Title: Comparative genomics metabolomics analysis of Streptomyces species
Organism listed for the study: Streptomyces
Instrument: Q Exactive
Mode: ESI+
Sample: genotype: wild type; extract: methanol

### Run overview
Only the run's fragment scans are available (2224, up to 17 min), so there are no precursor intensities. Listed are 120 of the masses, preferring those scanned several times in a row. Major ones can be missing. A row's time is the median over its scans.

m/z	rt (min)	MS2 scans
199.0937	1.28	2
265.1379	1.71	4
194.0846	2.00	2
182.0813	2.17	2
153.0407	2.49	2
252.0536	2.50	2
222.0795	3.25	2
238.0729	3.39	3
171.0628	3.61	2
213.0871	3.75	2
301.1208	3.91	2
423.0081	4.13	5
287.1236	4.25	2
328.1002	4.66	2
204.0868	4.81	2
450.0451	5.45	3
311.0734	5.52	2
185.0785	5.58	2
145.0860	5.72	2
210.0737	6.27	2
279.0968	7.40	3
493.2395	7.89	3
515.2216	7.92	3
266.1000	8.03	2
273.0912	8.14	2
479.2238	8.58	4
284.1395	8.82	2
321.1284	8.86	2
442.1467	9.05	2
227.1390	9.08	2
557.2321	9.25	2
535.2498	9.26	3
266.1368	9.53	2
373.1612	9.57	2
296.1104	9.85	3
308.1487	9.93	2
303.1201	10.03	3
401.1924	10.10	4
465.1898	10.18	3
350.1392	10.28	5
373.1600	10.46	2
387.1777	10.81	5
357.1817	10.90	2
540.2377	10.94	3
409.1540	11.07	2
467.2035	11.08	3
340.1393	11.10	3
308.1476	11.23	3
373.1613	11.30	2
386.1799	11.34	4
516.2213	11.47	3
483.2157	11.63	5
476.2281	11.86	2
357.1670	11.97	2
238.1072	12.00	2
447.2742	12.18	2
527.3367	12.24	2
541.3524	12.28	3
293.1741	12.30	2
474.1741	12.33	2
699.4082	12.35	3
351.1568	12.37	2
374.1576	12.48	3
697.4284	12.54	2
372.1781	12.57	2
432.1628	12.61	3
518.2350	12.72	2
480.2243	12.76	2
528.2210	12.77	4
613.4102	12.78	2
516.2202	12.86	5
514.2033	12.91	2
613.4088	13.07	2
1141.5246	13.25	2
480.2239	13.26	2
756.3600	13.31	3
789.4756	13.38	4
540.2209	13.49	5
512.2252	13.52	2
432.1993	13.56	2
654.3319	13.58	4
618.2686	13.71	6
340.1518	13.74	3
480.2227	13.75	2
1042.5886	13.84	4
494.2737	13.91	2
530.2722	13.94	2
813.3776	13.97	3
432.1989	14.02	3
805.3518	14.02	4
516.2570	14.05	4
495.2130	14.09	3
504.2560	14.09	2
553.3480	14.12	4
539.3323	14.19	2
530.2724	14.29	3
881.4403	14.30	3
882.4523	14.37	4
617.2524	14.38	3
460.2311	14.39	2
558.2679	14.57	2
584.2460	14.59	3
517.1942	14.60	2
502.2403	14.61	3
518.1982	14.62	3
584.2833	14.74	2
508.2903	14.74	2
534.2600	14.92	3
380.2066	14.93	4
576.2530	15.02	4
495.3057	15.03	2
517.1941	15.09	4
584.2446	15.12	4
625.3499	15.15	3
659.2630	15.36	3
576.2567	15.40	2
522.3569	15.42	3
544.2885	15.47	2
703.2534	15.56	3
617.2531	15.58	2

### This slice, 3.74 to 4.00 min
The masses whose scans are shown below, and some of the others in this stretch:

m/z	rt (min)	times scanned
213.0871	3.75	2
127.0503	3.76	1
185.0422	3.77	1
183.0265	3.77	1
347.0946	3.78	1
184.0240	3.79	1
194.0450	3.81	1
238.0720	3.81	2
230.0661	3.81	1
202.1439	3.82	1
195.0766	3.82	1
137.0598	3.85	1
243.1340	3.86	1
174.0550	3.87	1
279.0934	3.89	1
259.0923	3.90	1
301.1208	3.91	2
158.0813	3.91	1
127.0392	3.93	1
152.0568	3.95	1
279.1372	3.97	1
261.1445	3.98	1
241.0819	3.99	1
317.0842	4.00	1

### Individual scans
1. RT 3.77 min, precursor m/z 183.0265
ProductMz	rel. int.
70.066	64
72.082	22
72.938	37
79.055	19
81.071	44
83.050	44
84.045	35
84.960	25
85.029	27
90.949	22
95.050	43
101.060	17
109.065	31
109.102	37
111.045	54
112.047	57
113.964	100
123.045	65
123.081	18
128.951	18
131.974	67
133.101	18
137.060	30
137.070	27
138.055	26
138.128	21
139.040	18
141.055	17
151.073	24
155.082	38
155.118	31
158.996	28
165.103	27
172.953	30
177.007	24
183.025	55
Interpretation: By mass alone: 111.045 C6H7O2+, 85.029 C4H5O2+.

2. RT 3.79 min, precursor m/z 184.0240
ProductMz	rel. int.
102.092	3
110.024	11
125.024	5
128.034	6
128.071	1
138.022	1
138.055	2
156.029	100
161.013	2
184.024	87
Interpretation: Ion formula C7H6NO5+; adduct and structure open. Confidence 1.00.
Assigned peaks:
184.024 C7H6NO5+ precursor
156.029 C6H6NO4+
128.034 C5H6NO3+
125.024 C6H5O3+
110.024 C5H4NO2+

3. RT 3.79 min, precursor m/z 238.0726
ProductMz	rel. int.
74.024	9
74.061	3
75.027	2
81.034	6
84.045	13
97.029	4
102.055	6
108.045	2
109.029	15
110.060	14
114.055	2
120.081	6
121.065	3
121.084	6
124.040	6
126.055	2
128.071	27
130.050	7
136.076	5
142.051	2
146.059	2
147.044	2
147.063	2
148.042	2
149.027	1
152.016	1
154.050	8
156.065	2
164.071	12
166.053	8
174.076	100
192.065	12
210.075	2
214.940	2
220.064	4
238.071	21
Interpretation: Ion formula C11H12NO5+; adduct and structure open.

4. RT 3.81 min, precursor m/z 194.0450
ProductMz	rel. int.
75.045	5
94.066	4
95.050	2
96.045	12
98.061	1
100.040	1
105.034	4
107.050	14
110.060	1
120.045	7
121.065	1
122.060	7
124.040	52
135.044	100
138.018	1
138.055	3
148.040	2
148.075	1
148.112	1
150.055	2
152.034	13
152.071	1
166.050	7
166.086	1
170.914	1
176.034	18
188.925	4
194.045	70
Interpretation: Ion formula C9H8NO4+; adduct and structure open. May be an in-source fragment. Confidence 0.98.
Assigned peaks:
194.045 C9H8NO4+ precursor
176.034 C9H6NO3+
166.050 C8H8NO3+
152.034 C7H6NO3+
135.044 C8H7O2+
124.040 C6H6NO2+
122.060 C7H8NO+
120.045 C7H6NO+
107.050 C7H7O+
96.045 C5H6NO+
94.066 C6H8N+

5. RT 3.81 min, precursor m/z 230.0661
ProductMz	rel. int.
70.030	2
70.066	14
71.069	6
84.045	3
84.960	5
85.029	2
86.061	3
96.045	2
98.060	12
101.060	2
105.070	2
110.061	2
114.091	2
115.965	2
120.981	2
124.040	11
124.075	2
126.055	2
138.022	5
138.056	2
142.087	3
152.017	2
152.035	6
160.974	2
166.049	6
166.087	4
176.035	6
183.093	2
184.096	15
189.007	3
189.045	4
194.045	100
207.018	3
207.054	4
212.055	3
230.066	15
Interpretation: Likely formula C9H11NO6 ([M+H]+, ion C9H12NO6+). Confidence 0.90.
Assigned peaks:
230.066 C9H12NO6+ precursor
194.045 C9H8NO4+
176.035 C9H6NO3+
166.049 C8H8NO3+
152.035 C7H6NO3+
124.040 C6H6NO2+
98.060 C5H8NO+
70.066 C4H8N+
Candidates for C9H11NO6 [M+H]+, with the chance of each:
Showdomycin, O=C1C=C(C2OC(CO)C(O)C2O)C(=O)N1, p=46%
COC1=CC(=O)NC(=O)C1(O)CC(=O)CO (in silico), p=3%
other, p=51%

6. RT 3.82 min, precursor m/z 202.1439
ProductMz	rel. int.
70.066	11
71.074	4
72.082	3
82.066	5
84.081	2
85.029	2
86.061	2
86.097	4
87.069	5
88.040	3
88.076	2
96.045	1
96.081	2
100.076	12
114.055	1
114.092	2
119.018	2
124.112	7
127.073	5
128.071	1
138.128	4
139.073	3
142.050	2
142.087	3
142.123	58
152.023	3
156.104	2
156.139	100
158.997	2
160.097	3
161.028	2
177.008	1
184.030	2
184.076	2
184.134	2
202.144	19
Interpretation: Likely formula C10H19NO3 ([M+H]+, ion C10H20NO3+). Confidence 0.99. Likely class: Carboxylic acids and derivatives.
Assigned peaks:
202.144 C10H20NO3+ precursor
156.139 C9H18NO+
142.123 C8H16NO+
124.112 C8H14N+
100.076 C5H10NO+
86.097 C5H12N+
82.066 C5H8N+
70.066 C4H8N+
Candidates for C10H19NO3 [M+H]+, with the chance of each:
CC(=O)C(C)NC(CC(C)C)C(=O)O (in silico), p=19%
CCC(C)C(NC(C)C(C)=O)C(=O)O (in silico), p=4%
4-methyl-2-(2-oxobutylamino)pentanoic acid, CCC(=O)CNC(CC(C)C)C(=O)O, p=3%
other, p=74%

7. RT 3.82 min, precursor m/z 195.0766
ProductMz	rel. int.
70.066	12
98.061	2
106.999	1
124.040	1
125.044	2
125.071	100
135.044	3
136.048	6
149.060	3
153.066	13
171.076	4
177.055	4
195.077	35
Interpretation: Ion formula C9H11N2O3+; adduct and structure open. Confidence 0.98.
Assigned peaks:
195.077 C9H11N2O3+ precursor
153.066 C7H9N2O2+
125.071 C6H9N2O+
70.066 C4H8N+

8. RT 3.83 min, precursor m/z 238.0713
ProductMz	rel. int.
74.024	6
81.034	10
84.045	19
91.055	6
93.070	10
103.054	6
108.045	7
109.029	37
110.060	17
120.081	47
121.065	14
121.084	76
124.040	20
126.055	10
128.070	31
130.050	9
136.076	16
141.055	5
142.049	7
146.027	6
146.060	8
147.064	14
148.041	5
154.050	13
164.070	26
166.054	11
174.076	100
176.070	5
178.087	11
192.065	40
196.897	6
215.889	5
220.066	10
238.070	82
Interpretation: Best ion formula, uncertain: C11H12NO5+. Confidence 0.81. Likely class: Carboxylic acids and derivatives.
Assigned peaks:
238.070 C11H12NO5+ precursor
192.065 C10H10NO3+
164.070 C9H10NO2+
154.050 C7H8NO3+
146.060 C9H8NO+
141.055 C7H9O3+
136.076 C8H10NO+
130.050 C5H8NO3+
126.055 C6H8NO2+
124.040 C6H6NO2+
121.065 C8H9O+
120.081 C8H10N+
110.060 C6H8NO+
109.029 C6H5O2+
108.045 C6H6NO+
103.054 C8H7+
93.070 C7H9+
91.055 C7H7+
84.045 C4H6NO+
81.034 C5H5O+
74.024 C2H4NO2+

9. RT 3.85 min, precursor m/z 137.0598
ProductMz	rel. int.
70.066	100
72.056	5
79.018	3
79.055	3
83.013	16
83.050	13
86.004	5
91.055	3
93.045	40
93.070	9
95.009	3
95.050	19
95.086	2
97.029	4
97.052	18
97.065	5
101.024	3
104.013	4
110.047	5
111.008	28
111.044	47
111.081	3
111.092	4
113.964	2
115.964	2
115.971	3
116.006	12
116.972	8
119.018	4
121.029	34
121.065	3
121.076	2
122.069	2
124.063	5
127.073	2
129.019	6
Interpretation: Losses from the precursor: C2H2O to 95.050. By mass alone: 111.044 C6H7O2+, 97.065 C6H9O+, 95.050 C6H7O+, 93.070 C7H9+, 93.045 C5H5N2+, 83.050 C5H7O+, 83.013 C4H3O2+.

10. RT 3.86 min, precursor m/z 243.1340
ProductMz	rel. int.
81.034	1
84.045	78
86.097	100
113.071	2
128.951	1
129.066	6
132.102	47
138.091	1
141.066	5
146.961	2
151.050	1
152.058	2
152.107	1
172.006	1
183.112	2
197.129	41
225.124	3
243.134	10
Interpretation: Likely formula C11H18N2O4 ([M+H]+, ion C11H19N2O4+). Confidence 0.83. Likely class: Carboxylic acids and derivatives.
Assigned peaks:
243.134 C11H19N2O4+ precursor
197.129 C10H17N2O2+
141.066 C6H9N2O2+
132.102 C6H14NO2+
129.066 C5H9N2O2+
86.097 C5H12N+
84.045 C4H6NO+
Candidates for C11H18N2O4 [M+H]+, with the chance of each:
3-(5-butan-2-yl-3,6-dioxopiperazin-2-yl)propanoic acid, CCC(C)C1NC(=O)C(CCC(=O)O)NC1=O, p=4%
PyroglutamylIsoleucine, CCC(C)C(NC(=O)C1CCC(=O)N1)C(=O)O, p=4%
Pyroglutamylleucine, CC(C)CC(NC(=O)C1CCC(=O)N1)C(=O)O, p=4%
other, p=88%

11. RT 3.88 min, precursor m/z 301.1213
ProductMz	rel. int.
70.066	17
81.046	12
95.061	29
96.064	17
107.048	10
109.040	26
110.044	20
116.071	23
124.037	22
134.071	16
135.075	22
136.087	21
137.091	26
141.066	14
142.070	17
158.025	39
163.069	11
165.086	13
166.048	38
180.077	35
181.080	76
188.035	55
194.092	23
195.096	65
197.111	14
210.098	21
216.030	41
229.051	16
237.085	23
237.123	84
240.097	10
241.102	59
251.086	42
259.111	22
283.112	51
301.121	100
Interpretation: Losses from the precursor: H2O to 283.112, C2H2O to 259.111. By mass alone: 141.066 C6H9N2O2+, 136.087 C7H10N3+, 134.071 C7H8N3+, 116.071 C5H10NO2+, 109.040 C5H5N2O+, 95.061 C5H7N2+, 70.066 C4H8N+. Possible markers: 70.066 (proline immonium).

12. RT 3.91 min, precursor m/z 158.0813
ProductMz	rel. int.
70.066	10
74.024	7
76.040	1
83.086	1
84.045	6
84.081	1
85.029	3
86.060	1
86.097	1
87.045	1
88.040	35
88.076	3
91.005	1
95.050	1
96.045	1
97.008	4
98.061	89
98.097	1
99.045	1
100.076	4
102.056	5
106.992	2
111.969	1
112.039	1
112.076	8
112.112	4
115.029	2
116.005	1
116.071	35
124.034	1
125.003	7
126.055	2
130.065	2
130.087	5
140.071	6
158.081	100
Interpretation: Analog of N-acetyl-dl-glutamic acid (CC(=O)NC(CCC(=O)O)C(=O)O); mass difference -31.9898, -O2. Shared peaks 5, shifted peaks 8. That gives C7H11NO3 ([M+H]+). The formula is firmer than the structure.
Assigned peaks:
158.081 C7H12NO3+ precursor
140.071 C7H10NO2+
130.087 C6H12NO2+
126.055 C6H8NO2+
116.071 C5H10NO2+
112.076 C6H10NO+
102.056 C4H8NO2+
98.061 C5H8NO+
88.040 C3H6NO2+
86.097 C5H12N+
86.060 C4H8NO+
84.081 C5H10N+
84.045 C4H6NO+
74.024 C2H4NO2+
70.066 C4H8N+

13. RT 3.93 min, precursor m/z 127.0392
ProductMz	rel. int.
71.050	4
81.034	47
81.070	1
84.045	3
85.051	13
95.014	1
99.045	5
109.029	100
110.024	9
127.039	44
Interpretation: Ion formula C6H7O3+; adduct and structure open. May be an in-source fragment. Confidence 1.00.
Assigned peaks:
127.039 C6H7O3+ precursor
109.029 C6H5O2+
99.045 C5H7O2+
81.034 C5H5O+

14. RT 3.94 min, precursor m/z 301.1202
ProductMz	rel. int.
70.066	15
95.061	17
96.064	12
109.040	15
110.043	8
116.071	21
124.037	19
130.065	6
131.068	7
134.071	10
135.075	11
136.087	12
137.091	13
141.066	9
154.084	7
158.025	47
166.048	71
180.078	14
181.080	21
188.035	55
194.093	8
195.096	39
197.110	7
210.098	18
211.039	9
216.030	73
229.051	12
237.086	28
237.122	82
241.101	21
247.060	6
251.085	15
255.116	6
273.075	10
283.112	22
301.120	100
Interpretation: By mass alone: 141.066 C6H9N2O2+, 136.087 C7H10N3+, 134.071 C7H8N3+, 130.065 C9H8N+, 116.071 C5H10NO2+, 109.040 C5H5N2O+, 95.061 C5H7N2+.

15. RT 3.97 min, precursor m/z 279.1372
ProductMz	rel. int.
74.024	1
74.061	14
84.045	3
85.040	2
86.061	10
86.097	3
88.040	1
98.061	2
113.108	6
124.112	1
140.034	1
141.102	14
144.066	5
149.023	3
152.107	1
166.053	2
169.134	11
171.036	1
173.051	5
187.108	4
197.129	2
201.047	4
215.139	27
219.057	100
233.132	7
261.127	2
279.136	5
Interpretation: Best ion formula, uncertain: C11H23N2O4S+. Confidence 0.51.
Assigned peaks:
279.136 C11H23N2O4S+ precursor
233.132 C10H21N2O2S+
215.139 C10H19N2O3+
187.108 C8H15N2O3+
169.134 C9H17N2O+
144.066 C6H10NO3+
141.102 C7H13N2O+
113.108 C6H13N2+
86.061 C4H8NO+
74.061 C3H8NO+

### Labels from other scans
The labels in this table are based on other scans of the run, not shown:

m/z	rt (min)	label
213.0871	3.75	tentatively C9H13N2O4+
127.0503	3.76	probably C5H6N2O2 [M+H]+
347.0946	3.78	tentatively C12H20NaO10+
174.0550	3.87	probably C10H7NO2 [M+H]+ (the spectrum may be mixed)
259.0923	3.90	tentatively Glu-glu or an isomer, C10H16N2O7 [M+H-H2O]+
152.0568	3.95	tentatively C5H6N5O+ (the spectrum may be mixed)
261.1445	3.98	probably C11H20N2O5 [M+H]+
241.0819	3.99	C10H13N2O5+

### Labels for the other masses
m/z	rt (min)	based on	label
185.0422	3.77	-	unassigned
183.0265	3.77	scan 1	unassigned
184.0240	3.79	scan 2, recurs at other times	C7H6NO5+ (perhaps background, or a peak's tail)
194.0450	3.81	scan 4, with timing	probably [M+H-2H2O]+ of the molecule that gives 230.0661 (C9H11NO6)
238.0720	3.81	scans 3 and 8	probably C11H12NO5+
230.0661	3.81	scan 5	probably C9H11NO6 [M+H]+
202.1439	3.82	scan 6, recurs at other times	probably C10H19NO3 [M+H]+ (perhaps background, or a peak's tail)
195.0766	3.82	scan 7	C9H11N2O3+
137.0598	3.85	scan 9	unassigned
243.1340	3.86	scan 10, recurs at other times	probably C11H18N2O4 [M+H]+ (perhaps background, or a peak's tail)
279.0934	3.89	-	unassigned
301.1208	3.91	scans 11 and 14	unassigned
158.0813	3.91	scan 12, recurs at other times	probably C7H11NO3 [M+H]+ (perhaps background, or a peak's tail)
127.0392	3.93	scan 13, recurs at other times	C6H7O3+ (perhaps background, or a peak's tail)
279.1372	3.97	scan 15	tentatively C11H23N2O4S+
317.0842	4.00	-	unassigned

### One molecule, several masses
- At 3.81 min, 2 masses probably come from one molecule, C9H11NO6: 230.0661 [M+H]+ and 194.0450 [M+H-2H2O]+.